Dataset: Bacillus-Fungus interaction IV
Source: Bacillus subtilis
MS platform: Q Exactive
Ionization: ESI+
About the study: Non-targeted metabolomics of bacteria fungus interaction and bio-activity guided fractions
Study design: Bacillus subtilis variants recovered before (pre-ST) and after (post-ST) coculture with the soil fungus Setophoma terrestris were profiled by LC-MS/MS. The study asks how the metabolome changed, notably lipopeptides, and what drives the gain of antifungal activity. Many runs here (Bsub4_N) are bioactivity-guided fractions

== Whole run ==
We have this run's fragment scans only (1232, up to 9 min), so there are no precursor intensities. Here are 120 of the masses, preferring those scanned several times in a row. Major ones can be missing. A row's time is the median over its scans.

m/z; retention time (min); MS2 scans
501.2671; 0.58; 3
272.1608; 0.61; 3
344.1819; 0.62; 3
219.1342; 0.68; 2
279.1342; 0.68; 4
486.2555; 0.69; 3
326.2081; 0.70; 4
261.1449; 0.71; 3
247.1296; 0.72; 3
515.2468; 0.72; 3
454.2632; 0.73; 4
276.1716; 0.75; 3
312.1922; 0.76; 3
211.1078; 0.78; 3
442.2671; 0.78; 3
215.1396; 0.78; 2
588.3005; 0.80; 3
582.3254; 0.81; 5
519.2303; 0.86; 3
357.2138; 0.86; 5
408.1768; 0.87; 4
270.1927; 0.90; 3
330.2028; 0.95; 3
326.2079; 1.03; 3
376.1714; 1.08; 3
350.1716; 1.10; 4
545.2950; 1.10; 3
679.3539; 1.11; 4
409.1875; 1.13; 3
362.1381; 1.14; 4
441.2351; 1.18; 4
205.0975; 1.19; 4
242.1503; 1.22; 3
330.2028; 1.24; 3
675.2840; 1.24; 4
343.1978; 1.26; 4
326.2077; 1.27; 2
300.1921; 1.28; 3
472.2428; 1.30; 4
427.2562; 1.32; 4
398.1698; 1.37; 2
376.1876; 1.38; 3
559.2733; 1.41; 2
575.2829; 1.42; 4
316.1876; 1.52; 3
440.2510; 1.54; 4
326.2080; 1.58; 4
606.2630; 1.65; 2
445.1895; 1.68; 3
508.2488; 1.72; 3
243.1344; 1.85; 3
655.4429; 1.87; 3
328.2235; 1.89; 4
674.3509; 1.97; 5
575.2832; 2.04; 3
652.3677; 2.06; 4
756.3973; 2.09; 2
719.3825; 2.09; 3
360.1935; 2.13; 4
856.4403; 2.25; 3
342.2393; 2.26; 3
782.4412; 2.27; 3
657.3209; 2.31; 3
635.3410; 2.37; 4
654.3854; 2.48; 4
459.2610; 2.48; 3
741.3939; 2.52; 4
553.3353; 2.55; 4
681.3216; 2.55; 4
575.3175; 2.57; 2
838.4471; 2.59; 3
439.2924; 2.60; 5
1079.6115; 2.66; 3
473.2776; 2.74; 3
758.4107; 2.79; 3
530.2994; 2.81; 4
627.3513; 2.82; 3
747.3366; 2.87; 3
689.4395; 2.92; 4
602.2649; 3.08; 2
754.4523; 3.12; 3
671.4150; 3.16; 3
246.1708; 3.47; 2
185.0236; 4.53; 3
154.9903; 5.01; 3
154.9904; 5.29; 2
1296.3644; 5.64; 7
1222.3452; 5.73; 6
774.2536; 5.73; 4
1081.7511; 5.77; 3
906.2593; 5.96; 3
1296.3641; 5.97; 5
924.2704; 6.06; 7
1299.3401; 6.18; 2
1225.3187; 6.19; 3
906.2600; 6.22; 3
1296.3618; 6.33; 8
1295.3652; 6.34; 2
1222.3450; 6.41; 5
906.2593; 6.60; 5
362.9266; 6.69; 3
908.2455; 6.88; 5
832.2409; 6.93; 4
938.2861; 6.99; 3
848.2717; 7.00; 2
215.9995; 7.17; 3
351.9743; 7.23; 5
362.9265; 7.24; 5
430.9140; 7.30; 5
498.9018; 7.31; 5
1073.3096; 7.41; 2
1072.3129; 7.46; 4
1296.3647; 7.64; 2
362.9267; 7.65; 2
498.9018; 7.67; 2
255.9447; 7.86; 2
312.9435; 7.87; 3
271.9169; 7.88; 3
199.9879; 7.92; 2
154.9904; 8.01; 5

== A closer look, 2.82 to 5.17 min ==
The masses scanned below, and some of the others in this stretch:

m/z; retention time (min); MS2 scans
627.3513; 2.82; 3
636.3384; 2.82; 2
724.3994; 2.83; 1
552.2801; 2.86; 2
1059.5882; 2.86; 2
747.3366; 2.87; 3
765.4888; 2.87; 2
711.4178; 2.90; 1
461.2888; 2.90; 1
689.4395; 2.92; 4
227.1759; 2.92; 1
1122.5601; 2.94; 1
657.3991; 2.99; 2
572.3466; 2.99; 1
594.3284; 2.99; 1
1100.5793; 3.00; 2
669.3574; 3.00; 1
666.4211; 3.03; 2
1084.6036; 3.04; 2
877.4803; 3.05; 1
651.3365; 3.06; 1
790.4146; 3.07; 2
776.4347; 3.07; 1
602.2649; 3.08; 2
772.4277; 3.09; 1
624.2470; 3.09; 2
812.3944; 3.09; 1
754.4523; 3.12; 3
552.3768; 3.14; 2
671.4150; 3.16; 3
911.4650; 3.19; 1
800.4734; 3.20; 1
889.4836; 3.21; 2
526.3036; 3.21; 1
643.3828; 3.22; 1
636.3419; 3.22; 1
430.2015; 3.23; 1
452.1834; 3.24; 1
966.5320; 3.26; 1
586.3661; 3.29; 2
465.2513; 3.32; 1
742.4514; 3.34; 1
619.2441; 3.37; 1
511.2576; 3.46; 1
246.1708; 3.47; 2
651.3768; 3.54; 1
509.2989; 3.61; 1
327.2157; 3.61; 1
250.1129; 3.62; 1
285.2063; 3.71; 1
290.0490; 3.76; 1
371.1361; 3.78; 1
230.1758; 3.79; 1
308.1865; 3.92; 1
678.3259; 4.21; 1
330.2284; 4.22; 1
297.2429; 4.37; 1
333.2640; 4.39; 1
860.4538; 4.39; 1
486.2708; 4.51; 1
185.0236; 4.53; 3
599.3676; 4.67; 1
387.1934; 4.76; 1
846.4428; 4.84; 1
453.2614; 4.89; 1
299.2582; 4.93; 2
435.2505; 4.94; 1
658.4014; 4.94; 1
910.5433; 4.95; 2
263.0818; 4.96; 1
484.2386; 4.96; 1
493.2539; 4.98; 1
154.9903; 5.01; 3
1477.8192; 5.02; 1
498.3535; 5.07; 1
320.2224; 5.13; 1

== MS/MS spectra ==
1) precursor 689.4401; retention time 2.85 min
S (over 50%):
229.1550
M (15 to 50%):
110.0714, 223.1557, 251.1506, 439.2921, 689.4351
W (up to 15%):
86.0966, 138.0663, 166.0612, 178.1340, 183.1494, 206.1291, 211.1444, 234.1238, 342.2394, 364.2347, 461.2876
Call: Tentatively CC(C)CC(NC(=O)C1CCCN1C(=O)C(CC(C)C)NC(=O)C1CCCN1C(=O)C(CC(C)C)NC(=O)C(N)Cc1cnc[nH]1)C(=O)O or a related isomer (C34H56N8O7, [M+H]+).
Assigned peaks:
  m/z 86.0966 C5H12N+
  m/z 110.0714 C5H8N3+
  m/z 138.0663 C6H8N3O+
  m/z 166.0612 C7H8N3O2+
  m/z 178.1340 C10H16N3+
  m/z 183.1494 C10H19N2O+
  m/z 206.1291 C11H16N3O+
  m/z 211.1444 C11H19N2O2+
  m/z 223.1557 C11H19N4O+
  m/z 229.1550 C11H21N2O3+
  m/z 461.2876 C23H37N6O4+
  m/z 689.4351 C34H57N8O7+ (precursor)
Structure candidates for C34H56N8O7 [M+H]+, most likely first:
  CC(C)CC(NC(=O)C1CCCN1C(=O)C(CC(C)C)NC(=O)C1CCCN1C(=O)C(CC(C)C)NC(=O)C(N)Cc1cnc[nH]1)C(=O)O: 0.16
  CC(C)CC(N)C(=O)NC(Cc1cnc[nH]1)C(=O)NC(CC(C)C)C(=O)N1CCCC1C(=O)NC(CC(C)C)C(=O)N1CCCC1C(=O)O: 0.04
  other: 0.80

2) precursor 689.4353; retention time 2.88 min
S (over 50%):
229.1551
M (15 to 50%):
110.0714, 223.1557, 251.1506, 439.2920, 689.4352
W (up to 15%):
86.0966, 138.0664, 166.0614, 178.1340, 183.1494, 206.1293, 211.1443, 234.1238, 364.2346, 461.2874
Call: Tentatively CC(C)CC(NC(=O)C1CCCN1C(=O)C(CC(C)C)NC(=O)C1CCCN1C(=O)C(CC(C)C)NC(=O)C(N)Cc1cnc[nH]1)C(=O)O or a related isomer (C34H56N8O7, [M+H]+).
Assigned peaks:
  m/z 86.0966 C5H12N+
  m/z 110.0714 C5H8N3+
  m/z 138.0664 C6H8N3O+
  m/z 178.1340 C10H16N3+
  m/z 183.1494 C10H19N2O+
  m/z 211.1443 C11H19N2O2+
  m/z 223.1557 C11H19N4O+
  m/z 229.1551 C11H21N2O3+
  m/z 461.2874 C23H37N6O4+
  m/z 689.4352 C34H57N8O7+ (precursor)
Structure candidates for C34H56N8O7 [M+H]+, most likely first:
  CC(C)CC(NC(=O)C1CCCN1C(=O)C(CC(C)C)NC(=O)C1CCCN1C(=O)C(CC(C)C)NC(=O)C(N)Cc1cnc[nH]1)C(=O)O: 0.16
  CC(C)CC(N)C(=O)NC(Cc1cnc[nH]1)C(=O)NC(CC(C)C)C(=O)N1CCCC1C(=O)NC(CC(C)C)C(=O)N1CCCC1C(=O)O: 0.04
  other: 0.80

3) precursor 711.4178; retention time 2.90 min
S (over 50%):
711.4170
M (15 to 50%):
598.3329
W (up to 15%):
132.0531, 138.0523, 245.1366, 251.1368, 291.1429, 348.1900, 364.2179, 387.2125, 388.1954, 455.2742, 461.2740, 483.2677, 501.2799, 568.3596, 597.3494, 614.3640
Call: Likely formula C34H56N8O7 ([M+Na]+, ion C34H56N8NaO7+).
Structure candidates for C34H56N8O7 [M+Na]+, most likely first:
  CC(C)CC(NC(=O)C1CCCN1C(=O)C(CC(C)C)NC(=O)C1CCCN1C(=O)C(CC(C)C)NC(=O)C(N)Cc1cnc[nH]1)C(=O)O: 0.27
  other: 0.73

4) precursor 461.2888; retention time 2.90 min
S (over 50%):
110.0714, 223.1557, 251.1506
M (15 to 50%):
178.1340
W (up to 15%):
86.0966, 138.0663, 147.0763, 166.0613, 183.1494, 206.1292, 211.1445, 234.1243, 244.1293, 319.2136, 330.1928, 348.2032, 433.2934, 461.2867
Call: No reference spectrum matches. Formula: undetermined. By mass alone: 138.0663 C6H8N3O+, 110.0714 C5H8N3+, 86.0966 C5H12N+.

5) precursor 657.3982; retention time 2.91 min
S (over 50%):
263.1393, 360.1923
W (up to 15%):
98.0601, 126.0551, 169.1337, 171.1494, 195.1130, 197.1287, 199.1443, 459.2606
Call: Likely CC(C)C(N)C(=O)NC(C(=O)NC(C(=O)N1CCCC1C(=O)N1CCCC1C(=O)NC(Cc1ccccc1)C(=O)O)C(C)C)C(C)C or a close isomer (C34H52N6O7, [M+H]+). Class: Polypeptides.
Assigned peaks:
  m/z 98.0601 C5H8NO+
  m/z 126.0551 C6H8NO2+
  m/z 169.1337 C9H17N2O+
  m/z 171.1494 C9H19N2O+
  m/z 195.1130 C10H15N2O2+
  m/z 197.1287 C10H17N2O2+
  m/z 199.1443 C10H19N2O2+
  m/z 263.1393 C14H19N2O3+
  m/z 360.1923 C19H26N3O4+
  m/z 459.2606 C24H35N4O5+

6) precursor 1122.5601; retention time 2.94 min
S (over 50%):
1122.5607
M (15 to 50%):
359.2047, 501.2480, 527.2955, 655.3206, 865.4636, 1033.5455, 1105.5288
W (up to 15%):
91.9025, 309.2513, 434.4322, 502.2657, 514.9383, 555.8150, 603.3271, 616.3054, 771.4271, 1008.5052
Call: Likely formula C55H77N11O13 ([M+Na]+, ion C55H77N11NaO13+). Class: Carboxylic acids and derivatives. This ion alone may not settle the call.
Assigned peaks:
  m/z 1033.5455 C53H74N10NaO10+ (C2H3NO3 lost)
  m/z 1105.5288 C55H74N10NaO13+ (NH3 lost)
  m/z 1122.5607 C55H77N11NaO13+ (precursor)

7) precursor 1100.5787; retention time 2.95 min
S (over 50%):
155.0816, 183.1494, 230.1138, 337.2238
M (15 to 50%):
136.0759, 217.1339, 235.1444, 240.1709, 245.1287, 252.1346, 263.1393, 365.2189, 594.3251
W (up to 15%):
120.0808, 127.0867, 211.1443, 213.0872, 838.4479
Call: Elutes with scan 6, and together they fit one molecule, C55H77N11O13, as [M+Na]+ there and [M+H]+ here. Tentatively CCC(C)C(NC(=O)C1CCCN1C(=O)CNC(=O)C1CCCN1C(=O)C(Cc1ccccc1)NC(=O)C1CCCN1C(=O)C(Cc1ccc(O)cc1)NC(=O)C(N)C(C)C)C(=O)N1CCCC1C(=O)NC(CC(N)=O)C(=O)O or a related isomer (C55H77N11O13, [M+H]+). Class: Carboxylic acids and derivatives.
Assigned peaks:
  m/z 120.0808 C8H10N+
  m/z 127.0867 C6H11N2O+
  m/z 136.0759 C8H10NO+
  m/z 155.0816 C7H11N2O2+
  m/z 183.1494 C10H19N2O+
  m/z 211.1443 C11H19N2O2+
  m/z 213.0872 C9H13N2O4+
  m/z 217.1339 C13H17N2O+
  m/z 230.1138 C9H16N3O4+
  m/z 235.1444 C13H19N2O2+
  m/z 240.1709 C12H22N3O2+
  m/z 245.1287 C14H17N2O2+
  m/z 252.1346 C12H18N3O3+
  m/z 263.1393 C14H19N2O3+
Structure candidates for C55H77N11O13 [M+H]+, most likely first:
  CCC(C)C(NC(=O)C1CCCN1C(=O)CNC(=O)C1CCCN1C(=O)C(Cc1ccccc1)NC(=O)C1CCCN1C(=O)C(Cc1ccc(O)cc1)NC(=O)C(N)C(C)C)C(=O)N1CCCC1C(=O)NC(CC(N)=O)C(=O)O: 0.20
  other: 0.80

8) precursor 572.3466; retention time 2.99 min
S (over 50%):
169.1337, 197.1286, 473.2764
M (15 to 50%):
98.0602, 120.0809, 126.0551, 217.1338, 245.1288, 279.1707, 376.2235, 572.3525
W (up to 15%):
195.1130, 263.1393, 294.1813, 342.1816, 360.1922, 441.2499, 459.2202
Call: Tentatively CC(C)CC(NC(=O)C(Cc1ccccc1)NC(=O)C1CCCN1C(=O)C1CCCN1C(=O)C(N)C(C)C)C(=O)O or a related isomer (C30H45N5O6, [M+H]+).
Assigned peaks:
  m/z 98.0602 C5H8NO+
  m/z 120.0809 C8H10N+
  m/z 126.0551 C6H8NO2+
  m/z 169.1337 C9H17N2O+
  m/z 195.1130 C10H15N2O2+
  m/z 197.1286 C10H17N2O2+
  m/z 217.1338 C13H17N2O+
  m/z 245.1288 C14H17N2O2+
  m/z 263.1393 C14H19N2O3+
  m/z 279.1707 C15H23N2O3+
  m/z 294.1813 C15H24N3O3+
  m/z 342.1816 C19H24N3O3+
  m/z 360.1922 C19H26N3O4+
  m/z 376.2235 C20H30N3O4+
  m/z 441.2499 C24H33N4O4+
  m/z 473.2764 C25H37N4O5+ (C5H9NO lost)

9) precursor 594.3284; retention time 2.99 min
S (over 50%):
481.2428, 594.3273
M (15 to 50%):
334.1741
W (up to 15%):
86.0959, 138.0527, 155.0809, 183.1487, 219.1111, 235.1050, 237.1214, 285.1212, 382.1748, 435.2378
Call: Elutes with scan 8, and the two masses fit one molecule, C30H45N5O6, as [M+H]+ there and [M+Na]+ here. Tentatively CC(C)CC(NC(=O)C(Cc1ccccc1)NC(=O)C1CCCN1C(=O)C1CCCN1C(=O)C(N)C(C)C)C(=O)O or a related isomer (C30H45N5O6, [M+Na]+). Class: Polypeptides.
Assigned peaks:
  m/z 138.0527 C5H9NNaO2+
  m/z 219.1111 C10H16N2NaO2+
  m/z 237.1214 C10H18N2NaO3+
  m/z 594.3273 C30H45N5NaO6+ (precursor)
Structure candidates for C30H45N5O6 [M+Na]+, most likely first:
  CC(C)CC(NC(=O)C(Cc1ccccc1)NC(=O)C1CCCN1C(=O)C1CCCN1C(=O)C(N)C(C)C)C(=O)O: 0.37
  CCC(C)C(NC(=O)C(Cc1ccccc1)NC(=O)C1CCCN1C(=O)C1CCCN1C(=O)C(N)C(C)C)C(=O)O (in silico): 0.07
  other: 0.56

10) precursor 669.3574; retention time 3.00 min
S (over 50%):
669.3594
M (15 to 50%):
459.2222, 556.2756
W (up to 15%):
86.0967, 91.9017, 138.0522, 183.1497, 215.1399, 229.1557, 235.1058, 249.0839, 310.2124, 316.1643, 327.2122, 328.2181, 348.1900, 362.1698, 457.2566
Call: Likely formula C32H50N6O8 ([M+Na]+, ion C32H50N6NaO8+). This scan alone may not settle the call.
Assigned peaks:
  m/z 86.0967 C5H12N+
  m/z 138.0522 C5H9NNaO2+
  m/z 183.1497 C10H19N2O+
  m/z 235.1058 C10H16N2NaO3+
  m/z 310.2124 C16H28N3O3+
  m/z 669.3594 C32H50N6NaO8+ (precursor)

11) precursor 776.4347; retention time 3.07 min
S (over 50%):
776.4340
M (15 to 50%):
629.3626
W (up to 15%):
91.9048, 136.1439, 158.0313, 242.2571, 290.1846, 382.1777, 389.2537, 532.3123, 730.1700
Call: Likely formula C39H59N7O8 ([M+Na]+, ion C39H59N7NaO8+).
Assigned peaks:
  m/z 290.1846 C14H25N3NaO2+
  m/z 776.4340 C39H59N7NaO8+ (precursor)
Structure candidates for C39H59N7O8 [M+Na]+, most likely first:
  CC(C)C(N)C(=O)N1CCCC1C(=O)NC(C(=O)NC(C(=O)N1CCCC1C(=O)N1CCCC1C(=O)NC(Cc1ccccc1)C(=O)O)C(C)C)C(C)C (in silico): 0.14
  other: 0.86

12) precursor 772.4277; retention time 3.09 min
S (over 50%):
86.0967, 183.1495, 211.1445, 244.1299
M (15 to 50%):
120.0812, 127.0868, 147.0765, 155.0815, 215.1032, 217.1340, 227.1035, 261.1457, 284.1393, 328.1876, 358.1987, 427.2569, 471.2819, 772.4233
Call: Ion formula probably C38H58N7O10+.
Assigned peaks:
  m/z 86.0967 C5H12N+
  m/z 120.0812 C8H10N+
  m/z 127.0868 C6H11N2O+
  m/z 147.0765 C5H11N2O3+
  m/z 155.0815 C7H11N2O2+
  m/z 183.1495 C10H19N2O+
  m/z 211.1445 C11H19N2O2+
  m/z 217.1340 C13H17N2O+
  m/z 284.1393 C16H18N3O2+
  m/z 471.2819 C22H39N4O7+
  m/z 772.4233 C38H58N7O10+ (precursor)

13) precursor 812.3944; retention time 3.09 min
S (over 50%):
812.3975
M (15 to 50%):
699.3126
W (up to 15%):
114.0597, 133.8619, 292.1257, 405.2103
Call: Likely formula C41H55N7O9 ([M+Na]+, ion C41H55N7NaO9+). This scan alone may not settle the call.
Structure candidates for C41H55N7O9 [M+Na]+, most likely first:
  CCC(C)C(NC(=O)C1CCCN1C(=O)CNC(=O)C1CCCN1C(=O)C(Cc1ccccc1)NC(=O)C1CCCN1C(=O)C(N)Cc1ccc(O)cc1)C(=O)O: 0.39
  CC(C)CC(NC(=O)C1CCCN1C(=O)CNC(=O)C1CCCN1C(=O)C(Cc1ccccc1)NC(=O)C1CCCN1C(=O)C(N)Cc1ccc(O)cc1)C(=O)O (in silico): 0.03
  other: 0.58

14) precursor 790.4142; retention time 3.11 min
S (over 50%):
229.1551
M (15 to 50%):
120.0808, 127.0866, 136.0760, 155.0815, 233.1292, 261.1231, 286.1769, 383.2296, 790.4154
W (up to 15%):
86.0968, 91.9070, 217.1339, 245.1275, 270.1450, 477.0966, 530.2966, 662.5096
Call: Elutes with scan 13, and together they fit one molecule, C41H55N7O9, as [M+Na]+ there and [M+H]+ here. Likely CCC(C)C(NC(=O)C1CCCN1C(=O)CNC(=O)C1CCCN1C(=O)C(Cc1ccccc1)NC(=O)C1CCCN1C(=O)C(N)Cc1ccc(O)cc1)C(=O)O or a close isomer (C41H55N7O9, [M+H]+).
Assigned peaks:
  m/z 86.0968 C5H12N+
  m/z 120.0808 C8H10N+
  m/z 127.0866 C6H11N2O+
  m/z 136.0760 C8H10NO+
  m/z 155.0815 C7H11N2O2+
  m/z 217.1339 C13H17N2O+
  m/z 229.1551 C11H21N2O3+
  m/z 233.1292 C13H17N2O2+
  m/z 261.1231 C14H17N2O3+
  m/z 270.1450 C12H20N3O4+
  m/z 790.4154 C41H56N7O9+ (precursor)

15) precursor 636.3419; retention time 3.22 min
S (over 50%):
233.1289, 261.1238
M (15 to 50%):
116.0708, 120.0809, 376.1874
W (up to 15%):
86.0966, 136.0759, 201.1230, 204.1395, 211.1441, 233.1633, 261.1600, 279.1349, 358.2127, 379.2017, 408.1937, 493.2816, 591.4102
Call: Likely formula C34H45N5O7 ([M+H]+, ion C34H46N5O7+). This scan alone may not settle the call.
Assigned peaks:
  m/z 86.0966 C5H12N+
  m/z 116.0708 C5H10NO2+
  m/z 120.0809 C8H10N+
  m/z 136.0759 C8H10NO+
  m/z 233.1289 C13H17N2O2+
  m/z 261.1238 C14H17N2O3+
  m/z 261.1600 C15H21N2O2+
  m/z 279.1349 C14H19N2O4+
  m/z 376.1874 C19H26N3O5+
Structure candidates for C34H45N5O7 [M+H]+, most likely first:
  CC(C)CC(NC(=O)C(N)Cc1ccccc1)C(=O)N1CCCC1C(=O)NC(Cc1ccc(O)cc1)C(=O)N1CCCC1C(=O)O (in silico): 0.05
  CCC(C)C(NC(=O)C(N)Cc1ccccc1)C(=O)N1CCCC1C(=O)NC(Cc1ccc(O)cc1)C(=O)N1CCCC1C(=O)O (in silico): 0.05
  other: 0.90

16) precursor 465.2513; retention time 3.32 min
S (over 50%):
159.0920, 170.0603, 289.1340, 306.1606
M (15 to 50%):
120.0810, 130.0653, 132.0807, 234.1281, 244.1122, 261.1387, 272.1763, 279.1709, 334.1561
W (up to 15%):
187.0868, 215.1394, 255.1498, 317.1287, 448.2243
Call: Tentatively CC(C)CC(NC(=O)C(Cc1ccccc1)NC(=O)C(N)Cc1c[nH]c2ccccc12)C(=O)O or a related isomer (C26H32N4O4, [M+H]+). Class: Polypeptides.
Assigned peaks:
  m/z 120.0810 C8H10N+
  m/z 130.0653 C9H8N+
  m/z 132.0807 C9H10N+
  m/z 159.0920 C10H11N2+
  m/z 170.0603 C11H8NO+
  m/z 187.0868 C11H11N2O+
  m/z 215.1394 C10H19N2O3+
  m/z 234.1281 C17H16N+
  m/z 244.1122 C18H14N+
  m/z 255.1498 C16H19N2O+
  m/z 261.1387 C18H17N2+
  m/z 272.1763 C16H22N3O+
  m/z 279.1709 C15H23N2O3+
  m/z 289.1340 C19H17N2O+
  m/z 306.1606 C19H20N3O+
  m/z 317.1287 C20H17N2O2+
  m/z 334.1561 C20H20N3O2+
  m/z 448.2243 C26H30N3O4+ (NH3 lost)
Structure candidates for C26H32N4O4 [M+H]+, most likely first:
  CC(C)CC(NC(=O)C(Cc1ccccc1)NC(=O)C(N)Cc1c[nH]c2ccccc12)C(=O)O: 0.18
  CCC(C)C(NC(=O)C(Cc1ccccc1)NC(=O)C(N)Cc1c[nH]c2ccccc12)C(=O)O: 0.10
  other: 0.72

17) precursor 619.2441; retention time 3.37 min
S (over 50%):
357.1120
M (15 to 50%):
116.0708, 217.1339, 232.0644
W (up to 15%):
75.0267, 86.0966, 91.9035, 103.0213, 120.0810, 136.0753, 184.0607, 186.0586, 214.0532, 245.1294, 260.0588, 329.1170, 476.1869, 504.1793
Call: Ion formula probably C29H39N4O9S+.
Assigned peaks:
  m/z 75.0267 C3H7S+
  m/z 116.0708 C5H10NO2+
  m/z 186.0586 C8H12NO2S+
  m/z 214.0532 C9H12NO3S+
  m/z 217.1339 C13H17N2O+
  m/z 232.0644 C9H14NO4S+
  m/z 245.1294 C14H17N2O2+
  m/z 260.0588 C10H14NO5S+
  m/z 357.1120 C15H21N2O6S+
  m/z 476.1869 C23H30N3O6S+

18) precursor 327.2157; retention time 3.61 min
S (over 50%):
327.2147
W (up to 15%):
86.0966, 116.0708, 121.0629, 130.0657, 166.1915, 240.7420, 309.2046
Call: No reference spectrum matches. Formula: undetermined. Losses from the precursor: H2O to 309.2046. By mass alone: 130.0657 C9H8N+, 116.0708 C5H10NO2+, 86.0966 C5H12N+.

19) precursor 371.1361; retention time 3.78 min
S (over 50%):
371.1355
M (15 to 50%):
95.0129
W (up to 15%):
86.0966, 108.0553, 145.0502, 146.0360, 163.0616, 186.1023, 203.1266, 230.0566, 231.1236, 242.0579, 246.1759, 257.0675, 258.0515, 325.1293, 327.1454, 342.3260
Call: Ion formula probably C18H19N4O5+.
Assigned peaks:
  m/z 86.0966 C5H12N+
  m/z 95.0129 C5H3O2+
  m/z 108.0553 C5H6N3+
  m/z 163.0616 C7H7N4O+
  m/z 186.1023 C11H12N3+
  m/z 230.0566 C11H8N3O3+
  m/z 231.1236 C12H15N4O+
  m/z 257.0675 C12H9N4O3+
  m/z 258.0515 C12H8N3O4+
  m/z 325.1293 C17H17N4O3+ (CH2O2 lost)
  m/z 327.1454 C17H19N4O3+ (CO2 lost)
  m/z 371.1355 C18H19N4O5+ (precursor)

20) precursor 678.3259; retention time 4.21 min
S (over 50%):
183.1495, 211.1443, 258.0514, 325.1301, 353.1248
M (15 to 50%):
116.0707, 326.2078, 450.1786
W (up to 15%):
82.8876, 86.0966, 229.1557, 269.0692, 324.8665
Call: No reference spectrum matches. Formula: undetermined. By mass alone: 116.0707 C5H10NO2+, 86.0966 C5H12N+.

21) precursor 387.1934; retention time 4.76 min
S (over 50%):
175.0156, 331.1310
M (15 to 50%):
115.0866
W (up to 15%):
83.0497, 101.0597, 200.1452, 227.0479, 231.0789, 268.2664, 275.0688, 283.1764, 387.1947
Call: Ion formula probably C21H27N2O5+. This scan alone may not settle the call.
Assigned peaks:
  m/z 83.0497 C5H7O+
  m/z 101.0597 C5H9O2+
  m/z 115.0866 C5H11N2O+
  m/z 331.1310 C17H19N2O5+ (C4H8 lost)
  m/z 387.1947 C21H27N2O5+ (precursor)

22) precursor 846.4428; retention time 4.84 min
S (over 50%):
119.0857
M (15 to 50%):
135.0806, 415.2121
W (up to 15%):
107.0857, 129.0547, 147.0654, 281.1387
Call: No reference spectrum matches. Formula: undetermined. By mass alone: 135.0806 C9H11O+, 119.0857 C9H11+, 107.0857 C8H11+.

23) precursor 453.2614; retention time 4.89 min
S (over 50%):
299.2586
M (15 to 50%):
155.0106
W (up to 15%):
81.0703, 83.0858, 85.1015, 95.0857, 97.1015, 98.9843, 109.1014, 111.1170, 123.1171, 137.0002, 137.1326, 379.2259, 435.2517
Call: Ion formula probably C21H42O8P+. Class: Glycerophospholipids.
Assigned peaks:
  m/z 81.0703 C6H9+
  m/z 83.0858 C6H11+
  m/z 85.1015 C6H13+
  m/z 95.0857 C7H11+
  m/z 97.1015 C7H13+
  m/z 98.9843 H4O4P+
  m/z 109.1014 C8H13+
  m/z 155.0106 C3H8O5P+
  m/z 299.2586 C18H35O3+
  m/z 435.2517 C21H40O7P+ (H2O lost)

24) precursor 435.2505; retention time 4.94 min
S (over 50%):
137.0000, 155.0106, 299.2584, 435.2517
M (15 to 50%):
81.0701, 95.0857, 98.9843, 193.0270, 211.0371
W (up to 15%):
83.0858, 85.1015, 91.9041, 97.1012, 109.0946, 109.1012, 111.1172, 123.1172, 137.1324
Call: A weak lead: LPG 15:0, C21H43O9P, [M+H-2H2O]+.
Assigned peaks:
  m/z 81.0701 C6H9+
  m/z 83.0858 C6H11+
  m/z 85.1015 C6H13+
  m/z 95.0857 C7H11+
  m/z 97.1012 C7H13+
  m/z 98.9843 H4O4P+
  m/z 109.1012 C8H13+
  m/z 123.1172 C9H15+
  m/z 137.0000 C3H6O4P+
  m/z 137.1324 C10H17+
  m/z 155.0106 C3H8O5P+
  m/z 193.0270 C6H10O5P+
  m/z 211.0371 C6H12O6P+
  m/z 299.2584 C18H35O3+
  m/z 435.2517 C21H40O7P+ (precursor)

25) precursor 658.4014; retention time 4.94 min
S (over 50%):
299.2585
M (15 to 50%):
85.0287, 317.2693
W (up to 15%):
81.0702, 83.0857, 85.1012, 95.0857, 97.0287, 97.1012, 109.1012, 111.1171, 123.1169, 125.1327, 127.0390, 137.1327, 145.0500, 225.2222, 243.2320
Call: Ion formula probably C30H60NO14+.
Assigned peaks:
  m/z 81.0702 C6H9+
  m/z 83.0857 C6H11+
  m/z 85.0287 C4H5O2+
  m/z 85.1012 C6H13+
  m/z 95.0857 C7H11+
  m/z 97.0287 C5H5O2+
  m/z 97.1012 C7H13+
  m/z 109.1012 C8H13+
  m/z 111.1171 C8H15+
  m/z 123.1169 C9H15+
  m/z 125.1327 C9H17+
  m/z 127.0390 C6H7O3+
  m/z 137.1327 C10H17+
  m/z 145.0500 C6H9O4+
  m/z 225.2222 C15H29O+
  m/z 243.2320 C15H31O2+
  m/z 299.2585 C18H35O3+
  m/z 317.2693 C18H37O4+

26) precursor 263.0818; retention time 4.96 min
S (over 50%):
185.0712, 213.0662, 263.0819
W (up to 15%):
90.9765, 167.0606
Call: Ion formula C16H11N2O2+; adduct and structure open.

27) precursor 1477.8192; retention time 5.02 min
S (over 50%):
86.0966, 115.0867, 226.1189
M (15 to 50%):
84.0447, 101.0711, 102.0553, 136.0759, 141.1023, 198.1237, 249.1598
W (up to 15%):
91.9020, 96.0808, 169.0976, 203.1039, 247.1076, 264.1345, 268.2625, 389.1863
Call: Likely formula C73H112N12O20 ([M+H]+, ion C73H113N12O20+). Class: Peptidomimetics.
Assigned peaks:
  m/z 84.0447 C4H6NO+
  m/z 86.0966 C5H12N+
  m/z 96.0808 C6H10N+
  m/z 101.0711 C4H9N2O+
  m/z 102.0553 C4H8NO2+
  m/z 115.0867 C5H11N2O+
  m/z 136.0759 C8H10NO+
  m/z 141.1023 C7H13N2O+
  m/z 169.0976 C8H13N2O2+
  m/z 198.1237 C9H16N3O2+
  m/z 226.1189 C10H16N3O3+
  m/z 247.1076 C13H15N2O3+
  m/z 249.1598 C14H21N2O2+
  m/z 264.1345 C13H18N3O3+

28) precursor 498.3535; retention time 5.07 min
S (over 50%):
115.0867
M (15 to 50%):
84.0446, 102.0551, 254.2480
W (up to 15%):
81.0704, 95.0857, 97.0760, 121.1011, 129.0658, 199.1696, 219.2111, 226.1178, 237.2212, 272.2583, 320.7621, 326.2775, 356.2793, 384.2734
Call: Likely formula C26H47N3O6 ([M+H]+, ion C26H48N3O6+).
Assigned peaks:
  m/z 84.0446 C4H6NO+
  m/z 102.0551 C4H8NO2+
  m/z 115.0867 C5H11N2O+
  m/z 237.2212 C16H29O+
  m/z 254.2480 C16H32NO+
  m/z 272.2583 C16H34NO2+
  m/z 356.2793 C20H38NO4+
  m/z 384.2734 C21H38NO5+

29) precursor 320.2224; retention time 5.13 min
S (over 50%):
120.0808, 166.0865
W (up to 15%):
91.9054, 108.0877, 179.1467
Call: [M+H]+ of C19H29NO3; best candidate, uncertain: Phe-C10:0, CCCCCCCCCC(=O)NC(Cc1ccccc1)C(=O)O. Class: Carboxylic acids and derivatives.
Assigned peaks:
  m/z 120.0808 C8H10N+
  m/z 166.0865 C9H12NO2+
Structure candidates for C19H29NO3 [M+H]+, most likely first:
  Phe-C10:0, CCCCCCCCCC(=O)NC(Cc1ccccc1)C(=O)O: 0.64
  2-(3,7-dimethyloctanoylamino)-3-phenylpropanoic acid, CC(C)CCCC(C)CC(=O)NC(Cc1ccccc1)C(=O)O: 0.06
  other: 0.30

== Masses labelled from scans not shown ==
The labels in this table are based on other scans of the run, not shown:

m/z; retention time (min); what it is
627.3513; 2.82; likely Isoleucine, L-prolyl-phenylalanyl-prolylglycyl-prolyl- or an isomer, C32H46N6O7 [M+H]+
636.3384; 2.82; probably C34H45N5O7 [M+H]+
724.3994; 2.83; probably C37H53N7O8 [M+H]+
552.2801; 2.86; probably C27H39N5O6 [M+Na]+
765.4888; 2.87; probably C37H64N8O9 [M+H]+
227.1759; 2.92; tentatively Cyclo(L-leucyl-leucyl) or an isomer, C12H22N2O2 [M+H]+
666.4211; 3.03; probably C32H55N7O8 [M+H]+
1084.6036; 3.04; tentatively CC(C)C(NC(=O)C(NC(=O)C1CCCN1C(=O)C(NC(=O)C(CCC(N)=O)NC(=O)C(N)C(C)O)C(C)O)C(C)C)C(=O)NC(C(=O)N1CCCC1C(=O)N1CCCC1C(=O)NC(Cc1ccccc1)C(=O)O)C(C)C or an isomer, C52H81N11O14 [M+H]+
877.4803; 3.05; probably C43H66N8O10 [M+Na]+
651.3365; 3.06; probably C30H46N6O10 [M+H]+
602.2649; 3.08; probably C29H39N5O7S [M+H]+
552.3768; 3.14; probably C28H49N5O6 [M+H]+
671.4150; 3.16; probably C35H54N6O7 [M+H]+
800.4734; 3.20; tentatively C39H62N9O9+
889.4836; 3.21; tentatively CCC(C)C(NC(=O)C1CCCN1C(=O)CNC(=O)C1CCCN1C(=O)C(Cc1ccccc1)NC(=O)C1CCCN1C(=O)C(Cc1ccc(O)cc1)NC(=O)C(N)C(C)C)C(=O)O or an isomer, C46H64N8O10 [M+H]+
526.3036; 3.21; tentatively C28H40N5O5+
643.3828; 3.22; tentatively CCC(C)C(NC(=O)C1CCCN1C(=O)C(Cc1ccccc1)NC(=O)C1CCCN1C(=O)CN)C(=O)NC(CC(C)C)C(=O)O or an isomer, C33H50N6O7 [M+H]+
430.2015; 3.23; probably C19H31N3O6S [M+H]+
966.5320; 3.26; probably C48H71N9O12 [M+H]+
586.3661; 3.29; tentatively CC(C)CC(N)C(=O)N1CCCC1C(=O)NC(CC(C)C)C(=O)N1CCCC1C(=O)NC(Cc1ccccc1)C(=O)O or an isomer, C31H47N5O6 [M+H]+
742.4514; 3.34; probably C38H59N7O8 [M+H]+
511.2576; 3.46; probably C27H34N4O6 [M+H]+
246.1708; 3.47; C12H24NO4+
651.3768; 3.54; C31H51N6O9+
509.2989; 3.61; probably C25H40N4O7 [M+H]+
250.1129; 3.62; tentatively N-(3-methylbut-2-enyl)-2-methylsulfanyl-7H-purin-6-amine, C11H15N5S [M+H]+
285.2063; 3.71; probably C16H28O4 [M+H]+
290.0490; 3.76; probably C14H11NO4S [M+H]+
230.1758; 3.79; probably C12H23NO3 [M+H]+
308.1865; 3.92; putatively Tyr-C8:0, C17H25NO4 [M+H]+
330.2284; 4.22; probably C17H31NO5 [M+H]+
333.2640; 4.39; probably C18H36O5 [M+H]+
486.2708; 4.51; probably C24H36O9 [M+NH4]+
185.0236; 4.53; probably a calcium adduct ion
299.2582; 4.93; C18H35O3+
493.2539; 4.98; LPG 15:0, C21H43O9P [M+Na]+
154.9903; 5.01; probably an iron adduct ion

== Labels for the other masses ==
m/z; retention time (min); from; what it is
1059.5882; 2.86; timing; probably [2M+H]+ of the molecule that gives 552.2801 (C27H39N5O6)
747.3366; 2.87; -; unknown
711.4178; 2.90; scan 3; probably C34H56N8O7 [M+Na]+
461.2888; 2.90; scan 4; unknown
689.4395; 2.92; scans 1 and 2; tentatively CC(C)CC(NC(=O)C1CCCN1C(=O)C(CC(C)C)NC(=O)C1CCCN1C(=O)C(CC(C)C)NC(=O)C(N)Cc1cnc[nH]1)C(=O)O or an isomer, C34H56N8O7 [M+H]+
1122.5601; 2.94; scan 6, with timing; probably [M+Na]+ of the molecule that gives 1100.5793 (C55H77N11O13)
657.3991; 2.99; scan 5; likely CC(C)C(N)C(=O)NC(C(=O)NC(C(=O)N1CCCC1C(=O)N1CCCC1C(=O)NC(Cc1ccccc1)C(=O)O)C(C)C)C(C)C or an isomer, C34H52N6O7 [M+H]+
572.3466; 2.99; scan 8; tentatively CC(C)CC(NC(=O)C(Cc1ccccc1)NC(=O)C1CCCN1C(=O)C1CCCN1C(=O)C(N)C(C)C)C(=O)O or an isomer, C30H45N5O6 [M+H]+
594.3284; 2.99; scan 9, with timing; probably [M+Na]+ of the molecule that gives 572.3466 (C30H45N5O6)
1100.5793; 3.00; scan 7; tentatively CCC(C)C(NC(=O)C1CCCN1C(=O)CNC(=O)C1CCCN1C(=O)C(Cc1ccccc1)NC(=O)C1CCCN1C(=O)C(Cc1ccc(O)cc1)NC(=O)C(N)C(C)C)C(=O)N1CCCC1C(=O)NC(CC(N)=O)C(=O)O or an isomer, C55H77N11O13 [M+H]+
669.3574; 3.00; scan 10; probably C32H50N6O8 [M+Na]+
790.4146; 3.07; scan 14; likely CCC(C)C(NC(=O)C1CCCN1C(=O)CNC(=O)C1CCCN1C(=O)C(Cc1ccccc1)NC(=O)C1CCCN1C(=O)C(N)Cc1ccc(O)cc1)C(=O)O or an isomer, C41H55N7O9 [M+H]+
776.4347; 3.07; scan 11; probably C39H59N7O8 [M+Na]+
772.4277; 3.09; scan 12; tentatively C38H58N7O10+
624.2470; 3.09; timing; probably [M+Na]+ of the molecule that gives 602.2649 (C29H39N5O7S)
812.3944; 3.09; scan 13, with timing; probably [M+Na]+ of the molecule that gives 790.4146 (C41H55N7O9)
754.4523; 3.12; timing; probably [M+H]+ of the molecule that gives 776.4347 (C39H59N7O8)
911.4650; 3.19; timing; probably [M+Na]+ of the molecule that gives 889.4836 (C46H64N8O10)
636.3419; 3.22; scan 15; probably C34H45N5O7 [M+H]+
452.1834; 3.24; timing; probably [M+Na]+ of the molecule that gives 430.2015 (C19H31N3O6S)
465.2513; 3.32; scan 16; tentatively CC(C)CC(NC(=O)C(Cc1ccccc1)NC(=O)C(N)Cc1c[nH]c2ccccc12)C(=O)O or an isomer, C26H32N4O4 [M+H]+
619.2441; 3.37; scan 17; tentatively C29H39N4O9S+
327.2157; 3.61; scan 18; unknown
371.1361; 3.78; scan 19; tentatively C18H19N4O5+
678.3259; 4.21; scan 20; unknown
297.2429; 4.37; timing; probably [M+H-2H2O]+ of the molecule that gives 333.2640 (C18H36O5)
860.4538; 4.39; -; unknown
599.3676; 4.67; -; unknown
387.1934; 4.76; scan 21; tentatively C21H27N2O5+
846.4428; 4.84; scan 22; unknown
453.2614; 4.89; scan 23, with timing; probably [M+H-H2O]+ of the molecule that gives 435.2505 (tentatively LPG 15:0)
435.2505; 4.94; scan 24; tentatively LPG 15:0, C21H43O9P [M+H-2H2O]+
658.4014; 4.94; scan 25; tentatively C30H60NO14+
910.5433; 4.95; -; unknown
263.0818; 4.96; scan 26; probably C16H11N2O2+
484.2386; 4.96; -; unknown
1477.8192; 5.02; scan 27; probably C73H112N12O20 [M+H]+
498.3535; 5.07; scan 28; probably C26H47N3O6 [M+H]+
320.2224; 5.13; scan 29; tentatively Phe-C10:0, C19H29NO3 [M+H]+

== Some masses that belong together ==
- At 2.86 min, 2 masses probably come from one molecule, C27H39N5O6: 552.2801 [M+Na]+ and 1059.5882 [2M+H]+.
- At 2.99 min, 2 masses probably come from one molecule, tentatively CC(C)CC(NC(=O)C(Cc1ccccc1)NC(=O)C1CCCN1C(=O)C1CCCN1C(=O)C(N)C(C)C)C(=O)O or an isomer (C30H45N5O6): 572.3466 [M+H]+ and 594.3284 [M+Na]+.
- At 3.00 min, 2 masses probably come from one molecule, tentatively CCC(C)C(NC(=O)C1CCCN1C(=O)CNC(=O)C1CCCN1C(=O)C(Cc1ccccc1)NC(=O)C1CCCN1C(=O)C(Cc1ccc(O)cc1)NC(=O)C(N)C(C)C)C(=O)N1CCCC1C(=O)NC(CC(N)=O)C(=O)O or an isomer (C55H77N11O13): 1100.5793 [M+H]+ and 1122.5601 [M+Na]+.
- At 3.07 min, 2 masses probably come from one molecule, likely CCC(C)C(NC(=O)C1CCCN1C(=O)CNC(=O)C1CCCN1C(=O)C(Cc1ccccc1)NC(=O)C1CCCN1C(=O)C(N)Cc1ccc(O)cc1)C(=O)O or an isomer (C41H55N7O9): 790.4146 [M+H]+ and 812.3944 [M+Na]+.
- At 3.07 min, 2 masses probably come from one molecule, C39H59N7O8: 776.4347 [M+Na]+ and 754.4523 [M+H]+.
- At 3.08 min, 2 masses probably come from one molecule, C29H39N5O7S: 602.2649 [M+H]+ and 624.2470 [M+Na]+.
- At 3.21 min, 2 masses probably come from one molecule, tentatively CCC(C)C(NC(=O)C1CCCN1C(=O)CNC(=O)C1CCCN1C(=O)C(Cc1ccccc1)NC(=O)C1CCCN1C(=O)C(Cc1ccc(O)cc1)NC(=O)C(N)C(C)C)C(=O)O or an isomer (C46H64N8O10): 889.4836 [M+H]+ and 911.4650 [M+Na]+.
- At 3.23 min, 2 masses probably come from one molecule, C19H31N3O6S: 430.2015 [M+H]+ and 452.1834 [M+Na]+.
- At 4.39 min, 2 masses probably come from one molecule, C18H36O5: 333.2640 [M+H]+ and 297.2429 [M+H-2H2O]+.
- At 4.94 min, 2 masses probably come from one molecule, tentatively LPG 15:0 (C21H43O9P): 435.2505 [M+H-2H2O]+ and 453.2614 [M+H-H2O]+.